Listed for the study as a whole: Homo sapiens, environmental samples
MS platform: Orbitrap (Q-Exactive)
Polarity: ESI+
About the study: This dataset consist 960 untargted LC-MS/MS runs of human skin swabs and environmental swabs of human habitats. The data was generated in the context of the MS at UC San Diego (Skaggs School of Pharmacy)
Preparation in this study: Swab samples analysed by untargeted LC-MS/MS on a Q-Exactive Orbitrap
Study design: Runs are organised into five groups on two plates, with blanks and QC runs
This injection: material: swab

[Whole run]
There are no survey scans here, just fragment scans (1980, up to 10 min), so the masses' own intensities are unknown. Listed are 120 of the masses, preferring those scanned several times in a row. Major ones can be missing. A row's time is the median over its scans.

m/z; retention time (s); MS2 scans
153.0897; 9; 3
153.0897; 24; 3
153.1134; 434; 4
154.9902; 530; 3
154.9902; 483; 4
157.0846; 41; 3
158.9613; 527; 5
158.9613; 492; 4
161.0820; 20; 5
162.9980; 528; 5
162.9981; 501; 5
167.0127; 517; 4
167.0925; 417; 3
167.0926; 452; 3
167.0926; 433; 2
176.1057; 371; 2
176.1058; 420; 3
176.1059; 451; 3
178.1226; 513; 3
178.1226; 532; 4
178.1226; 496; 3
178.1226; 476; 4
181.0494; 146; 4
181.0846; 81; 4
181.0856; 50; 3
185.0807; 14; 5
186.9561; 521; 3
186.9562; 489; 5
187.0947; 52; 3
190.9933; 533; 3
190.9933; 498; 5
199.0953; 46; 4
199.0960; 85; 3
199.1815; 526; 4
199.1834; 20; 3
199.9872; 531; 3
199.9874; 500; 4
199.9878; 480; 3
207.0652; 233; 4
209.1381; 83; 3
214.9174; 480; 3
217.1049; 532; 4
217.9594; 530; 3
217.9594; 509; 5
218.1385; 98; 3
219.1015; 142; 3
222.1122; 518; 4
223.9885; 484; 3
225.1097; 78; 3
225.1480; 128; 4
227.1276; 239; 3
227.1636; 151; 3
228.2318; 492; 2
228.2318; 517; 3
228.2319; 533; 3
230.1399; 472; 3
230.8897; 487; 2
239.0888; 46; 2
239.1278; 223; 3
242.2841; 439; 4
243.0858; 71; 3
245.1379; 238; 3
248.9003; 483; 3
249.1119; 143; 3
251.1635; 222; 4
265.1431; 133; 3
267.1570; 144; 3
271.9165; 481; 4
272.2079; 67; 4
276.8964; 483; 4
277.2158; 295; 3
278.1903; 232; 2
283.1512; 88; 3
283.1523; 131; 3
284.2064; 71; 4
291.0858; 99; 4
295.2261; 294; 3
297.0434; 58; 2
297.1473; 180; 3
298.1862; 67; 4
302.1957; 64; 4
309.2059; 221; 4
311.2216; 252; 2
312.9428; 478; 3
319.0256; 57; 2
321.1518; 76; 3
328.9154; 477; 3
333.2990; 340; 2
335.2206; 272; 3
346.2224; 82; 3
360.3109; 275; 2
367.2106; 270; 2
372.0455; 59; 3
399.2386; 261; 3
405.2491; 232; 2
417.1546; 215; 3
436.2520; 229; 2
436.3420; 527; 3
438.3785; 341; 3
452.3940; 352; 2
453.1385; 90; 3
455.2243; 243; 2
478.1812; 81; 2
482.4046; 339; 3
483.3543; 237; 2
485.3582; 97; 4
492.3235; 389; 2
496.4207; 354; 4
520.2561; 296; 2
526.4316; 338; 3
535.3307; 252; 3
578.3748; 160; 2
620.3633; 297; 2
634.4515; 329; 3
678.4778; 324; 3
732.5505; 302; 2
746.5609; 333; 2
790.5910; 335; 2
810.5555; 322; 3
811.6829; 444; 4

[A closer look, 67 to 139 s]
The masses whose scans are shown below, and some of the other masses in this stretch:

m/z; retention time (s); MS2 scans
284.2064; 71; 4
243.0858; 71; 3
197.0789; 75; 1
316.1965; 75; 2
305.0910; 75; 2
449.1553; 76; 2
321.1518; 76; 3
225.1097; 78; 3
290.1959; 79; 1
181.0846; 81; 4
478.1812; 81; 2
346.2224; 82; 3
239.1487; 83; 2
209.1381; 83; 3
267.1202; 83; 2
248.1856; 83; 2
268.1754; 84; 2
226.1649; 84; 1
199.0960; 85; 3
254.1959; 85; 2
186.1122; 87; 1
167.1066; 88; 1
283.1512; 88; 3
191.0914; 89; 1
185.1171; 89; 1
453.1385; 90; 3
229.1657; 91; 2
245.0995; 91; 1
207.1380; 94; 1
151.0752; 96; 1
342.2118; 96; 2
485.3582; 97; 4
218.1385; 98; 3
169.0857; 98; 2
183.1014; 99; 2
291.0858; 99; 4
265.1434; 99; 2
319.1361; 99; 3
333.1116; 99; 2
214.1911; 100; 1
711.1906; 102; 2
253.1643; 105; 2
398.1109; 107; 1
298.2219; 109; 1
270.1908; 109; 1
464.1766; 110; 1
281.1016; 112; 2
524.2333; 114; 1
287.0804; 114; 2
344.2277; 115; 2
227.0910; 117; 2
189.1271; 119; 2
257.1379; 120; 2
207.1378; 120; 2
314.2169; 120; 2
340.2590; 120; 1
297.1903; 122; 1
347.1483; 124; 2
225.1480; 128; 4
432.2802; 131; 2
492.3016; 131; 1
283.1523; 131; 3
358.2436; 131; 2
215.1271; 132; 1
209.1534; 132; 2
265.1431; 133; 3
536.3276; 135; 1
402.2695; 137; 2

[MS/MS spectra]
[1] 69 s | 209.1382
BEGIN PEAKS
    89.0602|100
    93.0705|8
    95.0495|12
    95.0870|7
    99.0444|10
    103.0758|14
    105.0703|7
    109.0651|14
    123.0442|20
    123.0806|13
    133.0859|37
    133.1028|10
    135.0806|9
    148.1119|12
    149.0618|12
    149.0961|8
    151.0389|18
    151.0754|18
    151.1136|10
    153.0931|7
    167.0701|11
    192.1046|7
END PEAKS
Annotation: C9H21O5+; most likely C9H20O5 as [M+H]+. No structure assigned. Confidence 0.80.
Possible structures for C9H20O5 [M+H]+ (probability):
  COCCOCCOCCOCCO: 0.49
  none of these: 0.51
Annotated peaks:
  89.0602 C4H9O2+
  93.0705 C7H9+
  95.0495 C6H7O+
  99.0444 C5H7O2+
  103.0758 C5H11O2+
  105.0703 C8H9+
  109.0651 C7H9O+
  123.0806 C8H11O+

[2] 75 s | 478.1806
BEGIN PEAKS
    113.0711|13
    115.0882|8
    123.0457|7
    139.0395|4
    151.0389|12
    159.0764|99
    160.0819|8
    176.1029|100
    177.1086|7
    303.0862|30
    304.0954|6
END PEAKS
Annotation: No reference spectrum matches. Formula: undetermined. Small ions: 159.0764 C6H11N2O3+, 113.0711 C5H9N2O+.

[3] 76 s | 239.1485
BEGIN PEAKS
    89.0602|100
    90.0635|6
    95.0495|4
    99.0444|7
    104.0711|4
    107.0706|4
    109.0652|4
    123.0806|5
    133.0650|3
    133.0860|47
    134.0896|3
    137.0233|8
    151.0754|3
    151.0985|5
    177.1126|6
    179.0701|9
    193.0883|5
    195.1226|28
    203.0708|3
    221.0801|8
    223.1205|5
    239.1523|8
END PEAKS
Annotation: Tentatively pentaethylene glycol, OCCOCCOCCOCCOCCO or a related isomer (C10H22O6, [M+H]+). Confidence 0.58.
Possible structures for C10H22O6 [M+H]+ (probability):
  pentaethylene glycol, OCCOCCOCCOCCOCCO: 0.43
  none of these: 0.57
Annotated peaks:
  89.0602 C4H9O2+
  95.0495 C6H7O+
  99.0444 C5H7O2+
  107.0706 C4H11O3+
  123.0806 C8H11O+
  177.1126 C8H17O4+ (C2H6O2 lost)
  195.1226 C8H19O5+ (C2H4O lost)

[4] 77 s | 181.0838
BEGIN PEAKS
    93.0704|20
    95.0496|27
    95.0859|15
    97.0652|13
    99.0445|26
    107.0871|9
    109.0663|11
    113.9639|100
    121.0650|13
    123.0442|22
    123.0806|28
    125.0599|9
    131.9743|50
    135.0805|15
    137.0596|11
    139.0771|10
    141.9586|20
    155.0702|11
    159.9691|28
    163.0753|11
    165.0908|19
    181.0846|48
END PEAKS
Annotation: Tentative composition C8H14NaO3+. The call may need more than this one scan.

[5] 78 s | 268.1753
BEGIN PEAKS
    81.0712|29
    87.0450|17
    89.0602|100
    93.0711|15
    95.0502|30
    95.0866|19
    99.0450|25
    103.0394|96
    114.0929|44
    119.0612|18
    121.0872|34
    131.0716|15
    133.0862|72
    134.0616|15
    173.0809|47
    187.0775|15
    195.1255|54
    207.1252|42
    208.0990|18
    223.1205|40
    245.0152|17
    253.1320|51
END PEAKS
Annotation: Tentative composition C11H26NO6+.

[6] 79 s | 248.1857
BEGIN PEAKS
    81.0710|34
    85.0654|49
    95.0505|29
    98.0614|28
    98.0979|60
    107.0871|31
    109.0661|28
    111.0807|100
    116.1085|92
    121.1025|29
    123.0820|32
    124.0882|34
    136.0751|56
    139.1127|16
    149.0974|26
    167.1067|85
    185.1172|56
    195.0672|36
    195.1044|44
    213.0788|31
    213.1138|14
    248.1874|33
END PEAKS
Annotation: Tentative composition C12H26NO4+.

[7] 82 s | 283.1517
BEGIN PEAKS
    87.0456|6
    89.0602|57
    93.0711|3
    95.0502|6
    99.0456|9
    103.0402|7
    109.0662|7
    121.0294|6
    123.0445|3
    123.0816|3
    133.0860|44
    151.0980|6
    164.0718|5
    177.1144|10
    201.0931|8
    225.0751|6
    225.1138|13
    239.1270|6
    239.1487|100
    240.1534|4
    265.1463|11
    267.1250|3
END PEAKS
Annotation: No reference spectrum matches. Formula: undetermined. Small ions: 151.0980 C7H11N4+, 89.0602 C4H9O2+.

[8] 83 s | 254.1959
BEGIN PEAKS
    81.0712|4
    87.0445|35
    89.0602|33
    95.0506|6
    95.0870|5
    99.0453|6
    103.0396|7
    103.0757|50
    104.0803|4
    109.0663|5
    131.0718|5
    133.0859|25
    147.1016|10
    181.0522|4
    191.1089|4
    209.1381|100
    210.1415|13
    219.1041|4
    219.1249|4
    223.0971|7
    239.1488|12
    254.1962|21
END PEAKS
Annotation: C11H28NO5+; most likely C11H24O5 as [M+NH4]+. No structure assigned. Confidence 0.74. Class: Organooxygen compounds.
Possible structures for C11H24O5 [M+NH4]+ (probability):
  1-[2-[2-(2-ethoxyethoxy)ethoxy]ethoxy]-2-methoxyethane, CCOCCOCCOCCOCCOC: 0.21
  none of these: 0.79
Annotated peaks:
  87.0445 C4H7O2+
  89.0602 C4H9O2+
  103.0396 C4H7O3+
  103.0757 C5H11O2+
  209.1381 C9H21O5+ (C2H7N lost)
  254.1962 C11H28NO5+ precursor

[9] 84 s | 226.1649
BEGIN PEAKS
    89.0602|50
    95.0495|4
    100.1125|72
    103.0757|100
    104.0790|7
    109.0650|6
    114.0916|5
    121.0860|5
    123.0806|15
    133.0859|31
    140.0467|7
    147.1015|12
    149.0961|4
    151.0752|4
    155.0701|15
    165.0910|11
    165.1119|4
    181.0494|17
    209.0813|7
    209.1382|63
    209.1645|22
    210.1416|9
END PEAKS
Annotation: This mass peaks at the same time as that of scan 1, and the two masses fit one molecule, C9H20O5, as [M+H]+ there and [M+NH4]+ here. So this ion is probably C9H24NO5+.
Annotated peaks:
  89.0602 C4H9O2+
  95.0495 C6H7O+
  103.0757 C5H11O2+
  109.0650 C7H9O+
  121.0860 C5H13O3+
  123.0806 C8H11O+
  147.1015 C7H15O3+
  209.1382 C9H21O5+ (NH3 lost)

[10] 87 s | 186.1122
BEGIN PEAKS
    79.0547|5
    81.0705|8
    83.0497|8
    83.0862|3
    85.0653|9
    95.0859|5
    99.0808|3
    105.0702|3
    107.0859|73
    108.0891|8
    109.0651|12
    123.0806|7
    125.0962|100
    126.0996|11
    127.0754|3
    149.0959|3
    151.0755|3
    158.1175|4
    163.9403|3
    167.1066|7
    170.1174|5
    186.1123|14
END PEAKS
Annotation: Composition C9H16NO3+; not identified further. Confidence 0.96.
Annotated peaks:
  79.0547 C6H7+
  81.0705 C6H9+
  83.0497 C5H7O+
  85.0653 C5H9O+
  95.0859 C7H11+ (C2H5NO3 lost)
  107.0859 C8H11+ (CH5NO3 lost)
  109.0651 C7H9O+ (C2H7NO2 lost)
  123.0806 C8H11O+ (CH5NO2 lost)
  125.0962 C8H13O+ (CH3NO2 lost)
  158.1175 C8H16NO2+ (CO lost)
  186.1123 C9H16NO3+ precursor

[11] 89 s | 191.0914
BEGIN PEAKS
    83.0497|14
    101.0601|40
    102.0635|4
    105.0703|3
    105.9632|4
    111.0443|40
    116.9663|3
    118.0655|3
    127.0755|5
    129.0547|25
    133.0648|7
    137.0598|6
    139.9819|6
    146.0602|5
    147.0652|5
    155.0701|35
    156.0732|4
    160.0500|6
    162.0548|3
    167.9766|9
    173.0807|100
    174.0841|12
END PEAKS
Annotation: Composition C8H15O5+; not identified further. Confidence 1.00.
Annotated peaks:
  83.0497 C5H7O+
  101.0601 C5H9O2+ (C3H6O3 lost)
  111.0443 C6H7O2+
  127.0755 C7H11O2+ (CH2O2 + H2O lost)
  129.0547 C6H9O3+ (C2H6O2 lost)
  137.0598 C8H9O2+ (3 H2O lost)
  147.0652 C6H11O4+ (C2H4O lost)
  155.0701 C8H11O3+ (2 H2O lost)
  173.0807 C8H13O4+ (H2O lost)

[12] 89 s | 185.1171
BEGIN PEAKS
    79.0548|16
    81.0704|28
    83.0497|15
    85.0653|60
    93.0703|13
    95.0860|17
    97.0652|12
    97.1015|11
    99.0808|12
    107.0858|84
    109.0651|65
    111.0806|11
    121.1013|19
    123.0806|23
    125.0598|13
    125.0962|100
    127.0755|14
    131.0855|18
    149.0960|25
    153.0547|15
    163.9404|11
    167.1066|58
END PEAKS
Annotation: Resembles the [M+H-H2O]+ spectrum of 3-hydroxy-4-decenoic acid (CCCCCC=CC(O)CC(=O)O, m/z 169.1223); the precursor differs by +O. That gives C10H17O3+. The formula is firmer than the structure.
Annotated peaks:
  79.0548 C6H7+
  81.0704 C6H9+
  83.0497 C5H7O+
  85.0653 C5H9O+
  93.0703 C7H9+ (C3H8O3 lost)
  95.0860 C7H11+ (C3H6O3 lost)
  97.0652 C6H9O+ (C4H8O2 lost)
  99.0808 C6H11O+ (C4H6O2 lost)
  107.0858 C8H11+ (C2H6O3 lost)
  109.0651 C7H9O+ (C3H8O2 lost)
  111.0806 C7H11O+ (C3H6O2 lost)
  123.0806 C8H11O+ (C2H6O2 lost)
  125.0598 C7H9O2+ (C3H8O lost)
  125.0962 C8H13O+ (C2H4O2 lost)
  127.0755 C7H11O2+ (C3H6O lost)
  131.0855 C10H11+ (3 H2O lost)
  149.0960 C10H13O+ (2 H2O lost)
  167.1066 C10H15O2+ (H2O lost)

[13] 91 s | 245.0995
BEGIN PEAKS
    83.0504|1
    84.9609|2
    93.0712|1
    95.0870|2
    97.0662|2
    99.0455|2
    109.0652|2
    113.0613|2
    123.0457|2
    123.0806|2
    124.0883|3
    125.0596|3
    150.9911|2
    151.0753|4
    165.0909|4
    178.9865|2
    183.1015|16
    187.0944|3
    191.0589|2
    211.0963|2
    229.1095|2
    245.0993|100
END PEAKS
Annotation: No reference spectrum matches. Formula: undetermined. Small ions: 109.0652 C7H9O+.

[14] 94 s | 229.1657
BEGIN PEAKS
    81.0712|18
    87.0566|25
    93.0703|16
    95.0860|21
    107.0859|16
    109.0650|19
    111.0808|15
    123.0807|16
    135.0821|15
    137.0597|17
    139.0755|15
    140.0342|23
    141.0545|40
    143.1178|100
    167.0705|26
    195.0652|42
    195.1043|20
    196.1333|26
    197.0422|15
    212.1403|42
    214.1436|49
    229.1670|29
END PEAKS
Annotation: Composition C10H21N4O2+; not identified further. A better scan would help confirm this.

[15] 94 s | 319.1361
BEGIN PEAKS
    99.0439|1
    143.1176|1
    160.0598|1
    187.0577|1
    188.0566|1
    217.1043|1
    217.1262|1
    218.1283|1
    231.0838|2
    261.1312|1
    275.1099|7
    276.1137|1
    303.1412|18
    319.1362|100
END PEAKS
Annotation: C12H24NaO8+; most likely C12H24O8 as [M+Na]+. No structure assigned.

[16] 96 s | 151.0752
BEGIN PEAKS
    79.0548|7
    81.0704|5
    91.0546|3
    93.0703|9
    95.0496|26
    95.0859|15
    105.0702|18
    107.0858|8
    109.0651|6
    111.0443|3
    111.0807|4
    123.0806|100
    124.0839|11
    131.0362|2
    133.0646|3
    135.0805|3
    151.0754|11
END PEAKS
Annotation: Composition C9H11O2+; not identified further. Confidence 1.00.
Annotated peaks:
  79.0548 C6H7+ (C3H4O2 lost)
  81.0704 C6H9+ (C3H2O2 lost)
  93.0703 C7H9+ (C2H2O2 lost)
  95.0496 C6H7O+ (C3H4O lost)
  95.0859 C7H11+ (C2O2 lost)
  105.0702 C8H9+ (CH2O2 lost)
  107.0858 C8H11+ (CO2 lost)
  109.0651 C7H9O+ (C2H2O lost)
  123.0806 C8H11O+ (CO lost)
  151.0754 C9H11O2+ precursor

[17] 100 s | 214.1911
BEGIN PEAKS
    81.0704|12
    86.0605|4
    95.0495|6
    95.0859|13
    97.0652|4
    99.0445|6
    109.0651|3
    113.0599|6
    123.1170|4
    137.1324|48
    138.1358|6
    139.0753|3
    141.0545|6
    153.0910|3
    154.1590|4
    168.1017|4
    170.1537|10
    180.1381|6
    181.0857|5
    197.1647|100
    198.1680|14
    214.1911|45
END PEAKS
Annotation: C11H24N3O+; most likely C11H23N3O as [M+H]+. No structure assigned. Confidence 0.90.
Possible structures for C11H23N3O [M+H]+ (probability):
  (5-amino-1,3,3-trimethylcyclohexyl)methylurea, CC1(C)CC(N)CC(C)(CNC(N)=O)C1: 0.23
  [3-(aminomethyl)-3,5,5-trimethylcyclohexyl]urea, CC1(C)CC(NC(N)=O)CC(C)(CN)C1: 0.04
  none of these: 0.73
Annotated peaks:
  81.0704 C6H9+
  95.0495 C6H7O+
  95.0859 C7H11+
  137.1324 C10H17+ (CH7N3O lost)
  170.1537 C10H20NO+ (CH4N2 lost)
  197.1647 C11H21N2O+ (NH3 lost)
  214.1911 C11H24N3O+ precursor

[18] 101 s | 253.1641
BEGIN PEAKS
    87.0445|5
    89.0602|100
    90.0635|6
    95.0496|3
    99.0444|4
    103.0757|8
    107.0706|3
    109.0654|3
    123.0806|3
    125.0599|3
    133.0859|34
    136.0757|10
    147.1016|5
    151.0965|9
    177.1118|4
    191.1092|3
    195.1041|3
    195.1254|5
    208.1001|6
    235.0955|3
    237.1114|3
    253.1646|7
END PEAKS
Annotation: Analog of Tetraethyleneglycol monobutyl ether (CCCCOCCOCCOCCOCCO); mass difference +1.9793, +O -CH2. That gives C11H24O6 ([M+H]+). The link is tentative.
Annotated peaks:
  87.0445 C4H7O2+
  89.0602 C4H9O2+
  103.0757 C5H11O2+
  107.0706 C4H11O3+
  147.1016 C7H15O3+
  151.0965 C6H15O4+
  177.1118 C8H17O4+ (C3H8O2 lost)
  253.1646 C11H25O6+ precursor

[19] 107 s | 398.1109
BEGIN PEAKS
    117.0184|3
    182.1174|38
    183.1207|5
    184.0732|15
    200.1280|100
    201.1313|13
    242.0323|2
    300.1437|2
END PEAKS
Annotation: Formula only (level 4): ion C14H24NO10S+; adduct uncertain.
Annotated peaks:
  182.1174 C10H16NO2+
  200.1280 C10H18NO3+

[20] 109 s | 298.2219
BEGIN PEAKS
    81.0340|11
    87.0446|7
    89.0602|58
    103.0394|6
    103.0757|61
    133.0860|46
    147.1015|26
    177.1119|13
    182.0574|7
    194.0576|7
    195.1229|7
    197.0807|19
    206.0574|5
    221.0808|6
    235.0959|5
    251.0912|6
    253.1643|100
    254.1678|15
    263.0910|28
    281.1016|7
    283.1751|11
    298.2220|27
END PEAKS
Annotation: C13H32NO6+; most likely C13H28O6 as [M+NH4]+. No structure assigned. Confidence 0.91.
Annotated peaks:
  81.0340 C5H5O+
  87.0446 C4H7O2+
  89.0602 C4H9O2+
  103.0394 C4H7O3+
  103.0757 C5H11O2+
  147.1015 C7H15O3+
  195.1229 C8H19O5+
  253.1643 C11H25O6+ (C2H7N lost)
  298.2220 C13H32NO6+ precursor

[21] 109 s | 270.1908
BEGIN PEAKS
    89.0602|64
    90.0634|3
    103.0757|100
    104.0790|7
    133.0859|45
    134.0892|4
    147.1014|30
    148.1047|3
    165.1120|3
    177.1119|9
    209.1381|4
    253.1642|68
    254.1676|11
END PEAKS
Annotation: Elutes with scan 18, and the two masses fit one molecule, C11H24O6, as [M+H]+ there and [M+NH4]+ here. [M+NH4]+ of C11H24O6: 2,5,8,11,14-Pentaoxahexadecan-16-ol, COCCOCCOCCOCCOCCO. Confidence 0.95. Class: Organooxygen compounds.
Possible structures for C11H24O6 [M+NH4]+ (probability):
  2,5,8,11,14-Pentaoxahexadecan-16-ol, COCCOCCOCCOCCOCCO: 0.95
  none of these: 0.05
Annotated peaks:
  89.0602 C4H9O2+
  103.0757 C5H11O2+
  147.1014 C7H15O3+
  177.1119 C8H17O4+
  253.1642 C11H25O6+ (NH3 lost)

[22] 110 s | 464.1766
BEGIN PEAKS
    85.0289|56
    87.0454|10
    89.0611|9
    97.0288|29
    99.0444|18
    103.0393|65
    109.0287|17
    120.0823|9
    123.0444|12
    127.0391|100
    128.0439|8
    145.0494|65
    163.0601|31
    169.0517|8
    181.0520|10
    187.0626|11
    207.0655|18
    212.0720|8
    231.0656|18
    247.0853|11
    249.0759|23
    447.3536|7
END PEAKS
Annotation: Tentatively COc1cc(OC2OC(COC(=O)CC(C)(O)CC(=O)O)C(O)C(O)C2O)ccc1O or a related isomer (C19H26O12, [M+NH4]+). Confidence 0.50.
Possible structures for C19H26O12 [M+NH4]+ (probability):
  COc1cc(OC2OC(COC(=O)CC(C)(O)CC(=O)O)C(O)C(O)C2O)ccc1O: 0.28
  none of these: 0.72
Annotated peaks:
  85.0289 C4H5O2+
  97.0288 C5H5O2+
  99.0444 C5H7O2+
  103.0393 C4H7O3+
  109.0287 C6H5O2+
  123.0444 C7H7O2+
  127.0391 C6H7O3+
  145.0494 C6H9O4+
  163.0601 C6H11O5+
  187.0626 C11H9NO2+•
  207.0655 C11H11O4+
  231.0656 C13H11O4+
  249.0759 C13H13O5+

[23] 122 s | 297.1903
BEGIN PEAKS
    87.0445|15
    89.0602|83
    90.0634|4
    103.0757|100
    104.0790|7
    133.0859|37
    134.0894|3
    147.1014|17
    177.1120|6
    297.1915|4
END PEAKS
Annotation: Composition C13H29O7+; not identified further. Confidence 1.00.
Annotated peaks:
  87.0445 C4H7O2+
  89.0602 C4H9O2+
  103.0757 C5H11O2+
  147.1014 C7H15O3+
  177.1120 C8H17O4+
  297.1915 C13H29O7+ precursor

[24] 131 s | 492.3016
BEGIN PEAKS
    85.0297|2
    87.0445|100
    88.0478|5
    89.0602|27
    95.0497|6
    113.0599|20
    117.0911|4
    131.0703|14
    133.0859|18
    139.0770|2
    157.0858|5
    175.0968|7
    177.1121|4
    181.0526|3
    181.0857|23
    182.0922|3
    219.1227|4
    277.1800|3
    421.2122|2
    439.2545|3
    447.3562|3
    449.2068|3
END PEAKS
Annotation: Tentatively OCCOCCOCCOCCOCCOOCCOCCOCCOCCOCCO or a related isomer (C20H42O12, [M+NH4]+). Confidence 0.52. Class: Organooxygen compounds.
Possible structures for C20H42O12 [M+NH4]+ (probability):
  OCCOCCOCCOCCOCCOOCCOCCOCCOCCOCCO: 0.20
  none of these: 0.80
Annotated peaks:
  87.0445 C4H7O2+
  89.0602 C4H9O2+
  95.0497 C6H7O+
  113.0599 C6H9O2+
  131.0703 C6H11O3+
  157.0858 C8H13O3+
  175.0968 C8H15O4+
  177.1121 C8H17O4+
  181.0857 C10H13O3+

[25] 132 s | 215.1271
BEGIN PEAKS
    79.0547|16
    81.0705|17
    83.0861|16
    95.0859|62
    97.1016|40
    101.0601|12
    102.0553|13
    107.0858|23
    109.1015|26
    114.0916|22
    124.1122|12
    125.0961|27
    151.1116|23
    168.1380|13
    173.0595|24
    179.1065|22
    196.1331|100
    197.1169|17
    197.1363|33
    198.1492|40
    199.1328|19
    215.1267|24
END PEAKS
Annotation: Tentative composition C11H19O4+. Possibly formed in the source. Confidence 0.77.
Annotated peaks:
  79.0547 C6H7+
  81.0705 C6H9+
  83.0861 C6H11+
  95.0859 C7H11+
  97.1016 C7H13+
  101.0601 C5H9O2+
  107.0858 C8H11+
  109.1015 C8H13+
  125.0961 C8H13O+ (C3H6O3 lost)
  151.1116 C10H15O+ (CH2O2 + H2O lost)
  179.1065 C11H15O2+ (2 H2O lost)
  197.1169 C11H17O3+ (H2O lost)
  215.1267 C11H19O4+ precursor

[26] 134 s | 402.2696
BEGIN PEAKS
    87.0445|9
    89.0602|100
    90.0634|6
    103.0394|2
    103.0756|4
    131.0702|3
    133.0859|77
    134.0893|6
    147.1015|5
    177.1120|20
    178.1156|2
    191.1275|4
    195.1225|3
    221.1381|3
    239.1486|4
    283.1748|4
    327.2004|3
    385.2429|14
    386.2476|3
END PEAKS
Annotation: C17H40NO9+; most likely C17H36O9 as [M+NH4]+. No structure assigned. Confidence 0.99. Class: Organooxygen compounds.
Possible structures for C17H36O9 [M+NH4]+ (probability):
  COCCOCCOCCOCCOCCOCCOCCOCCO: 0.10
  CC(O)COCCOCCOCCOCCOCCOCCOCCO: 0.04
  OCCCOCCOCCOCCOCCOCCOCCOCCO (in silico): 0.03
  none of these: 0.83
Annotated peaks:
  87.0445 C4H7O2+
  89.0602 C4H9O2+
  147.1015 C7H15O3+
  177.1120 C8H17O4+
  239.1486 C10H23O6+
  283.1748 C12H27O7+
  385.2429 C17H37O9+ (NH3 lost)

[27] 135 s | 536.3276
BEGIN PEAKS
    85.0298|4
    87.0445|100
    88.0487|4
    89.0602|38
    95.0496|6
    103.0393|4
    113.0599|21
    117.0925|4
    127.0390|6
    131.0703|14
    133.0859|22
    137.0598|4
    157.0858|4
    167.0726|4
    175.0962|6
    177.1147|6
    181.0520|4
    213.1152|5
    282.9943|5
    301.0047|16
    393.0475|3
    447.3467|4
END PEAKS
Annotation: C22H50NO13+; most likely C22H46O13 as [M+NH4]+. No structure assigned. Confidence 0.81.
Annotated peaks:
  87.0445 C4H7O2+
  89.0602 C4H9O2+
  95.0496 C6H7O+
  103.0393 C4H7O3+
  113.0599 C6H9O2+
  127.0390 C6H7O3+
  131.0703 C6H11O3+
  157.0858 C8H13O3+
  175.0962 C8H15O4+

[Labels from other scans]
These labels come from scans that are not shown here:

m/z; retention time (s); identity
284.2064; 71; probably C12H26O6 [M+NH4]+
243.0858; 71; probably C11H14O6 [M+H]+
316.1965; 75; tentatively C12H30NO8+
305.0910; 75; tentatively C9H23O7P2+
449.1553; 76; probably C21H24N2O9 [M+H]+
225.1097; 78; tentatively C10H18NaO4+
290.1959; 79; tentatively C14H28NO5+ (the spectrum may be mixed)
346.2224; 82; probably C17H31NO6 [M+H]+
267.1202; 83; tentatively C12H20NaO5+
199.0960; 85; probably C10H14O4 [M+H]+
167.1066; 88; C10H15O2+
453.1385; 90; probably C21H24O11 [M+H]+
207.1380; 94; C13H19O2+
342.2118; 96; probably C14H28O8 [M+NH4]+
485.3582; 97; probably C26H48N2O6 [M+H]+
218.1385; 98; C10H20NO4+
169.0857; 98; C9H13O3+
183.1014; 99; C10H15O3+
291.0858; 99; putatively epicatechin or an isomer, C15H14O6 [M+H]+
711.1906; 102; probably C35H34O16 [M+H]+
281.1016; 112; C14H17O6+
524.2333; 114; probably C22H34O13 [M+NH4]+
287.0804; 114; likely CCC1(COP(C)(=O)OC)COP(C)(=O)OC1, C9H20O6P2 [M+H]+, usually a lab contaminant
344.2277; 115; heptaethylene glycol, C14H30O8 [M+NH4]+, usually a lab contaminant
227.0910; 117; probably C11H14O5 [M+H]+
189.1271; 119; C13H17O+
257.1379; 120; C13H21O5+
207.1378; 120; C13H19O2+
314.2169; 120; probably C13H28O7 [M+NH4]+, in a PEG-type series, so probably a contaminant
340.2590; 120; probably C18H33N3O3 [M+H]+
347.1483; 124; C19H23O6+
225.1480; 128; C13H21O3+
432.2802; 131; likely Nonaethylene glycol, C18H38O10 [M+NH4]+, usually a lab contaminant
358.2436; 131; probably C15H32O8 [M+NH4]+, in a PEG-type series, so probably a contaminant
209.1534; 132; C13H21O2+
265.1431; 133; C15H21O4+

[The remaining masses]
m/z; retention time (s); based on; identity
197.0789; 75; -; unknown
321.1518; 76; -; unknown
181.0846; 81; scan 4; tentatively C8H14NaO3+
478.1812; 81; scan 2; unknown
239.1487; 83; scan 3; tentatively pentaethylene glycol or an isomer, C10H22O6 [M+H]+, usually a lab contaminant
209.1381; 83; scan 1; probably C9H20O5 [M+H]+
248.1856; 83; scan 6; tentatively C12H26NO4+
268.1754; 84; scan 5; tentatively C11H26NO6+
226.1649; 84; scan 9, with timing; probably [M+NH4]+ of the molecule that gives 209.1381 (C9H20O5)
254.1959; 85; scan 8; probably C11H24O5 [M+NH4]+
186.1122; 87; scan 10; C9H16NO3+
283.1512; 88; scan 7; unknown
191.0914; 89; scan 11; C8H15O5+
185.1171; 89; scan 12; C10H17O3+
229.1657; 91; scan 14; probably C10H21N4O2+
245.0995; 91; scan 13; unknown
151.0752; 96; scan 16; C9H11O2+
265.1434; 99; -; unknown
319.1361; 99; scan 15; probably C12H24O8 [M+Na]+
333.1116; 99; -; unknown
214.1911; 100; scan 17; probably C11H23N3O [M+H]+
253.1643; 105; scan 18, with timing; probably [M+H]+ of the molecule that gives 270.1908 (2,5,8,11,14-Pentaoxahexadecan-16-ol), usually a lab contaminant
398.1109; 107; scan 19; C14H24NO10S+
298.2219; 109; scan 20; probably C13H28O6 [M+NH4]+, in a PEG-type series, so probably a contaminant
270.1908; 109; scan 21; 2,5,8,11,14-Pentaoxahexadecan-16-ol, C11H24O6 [M+NH4]+, usually a lab contaminant
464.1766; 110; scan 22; tentatively COc1cc(OC2OC(COC(=O)CC(C)(O)CC(=O)O)C(O)C(O)C2O)ccc1O or an isomer, C19H26O12 [M+NH4]+
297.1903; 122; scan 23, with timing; probably [M+H]+ of the molecule that gives 314.2169 (C13H28O7), in a PEG-type series, so probably a contaminant
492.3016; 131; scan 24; tentatively OCCOCCOCCOCCOCCOOCCOCCOCCOCCOCCO or an isomer, C20H42O12 [M+NH4]+, usually a lab contaminant
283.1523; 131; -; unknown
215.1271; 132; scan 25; tentatively C11H19O4+
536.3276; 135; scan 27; probably C22H46O13 [M+NH4]+
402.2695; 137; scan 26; probably C17H36O9 [M+NH4]+, in a PEG-type series, so probably a contaminant

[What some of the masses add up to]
- At 83 s, 2 masses probably come from one molecule, C9H20O5: 209.1381 [M+H]+ and 226.1649 [M+NH4]+.
- At 109 s, 2 masses probably come from one molecule, 2,5,8,11,14-Pentaoxahexadecan-16-ol (C11H24O6), usually a lab contaminant: 270.1908 [M+NH4]+ and 253.1643 [M+H]+.
- At 120 s, 2 masses probably come from one molecule, C13H28O7, in a PEG-type series, so probably a contaminant: 314.2169 [M+NH4]+ and 297.1903 [M+H]+.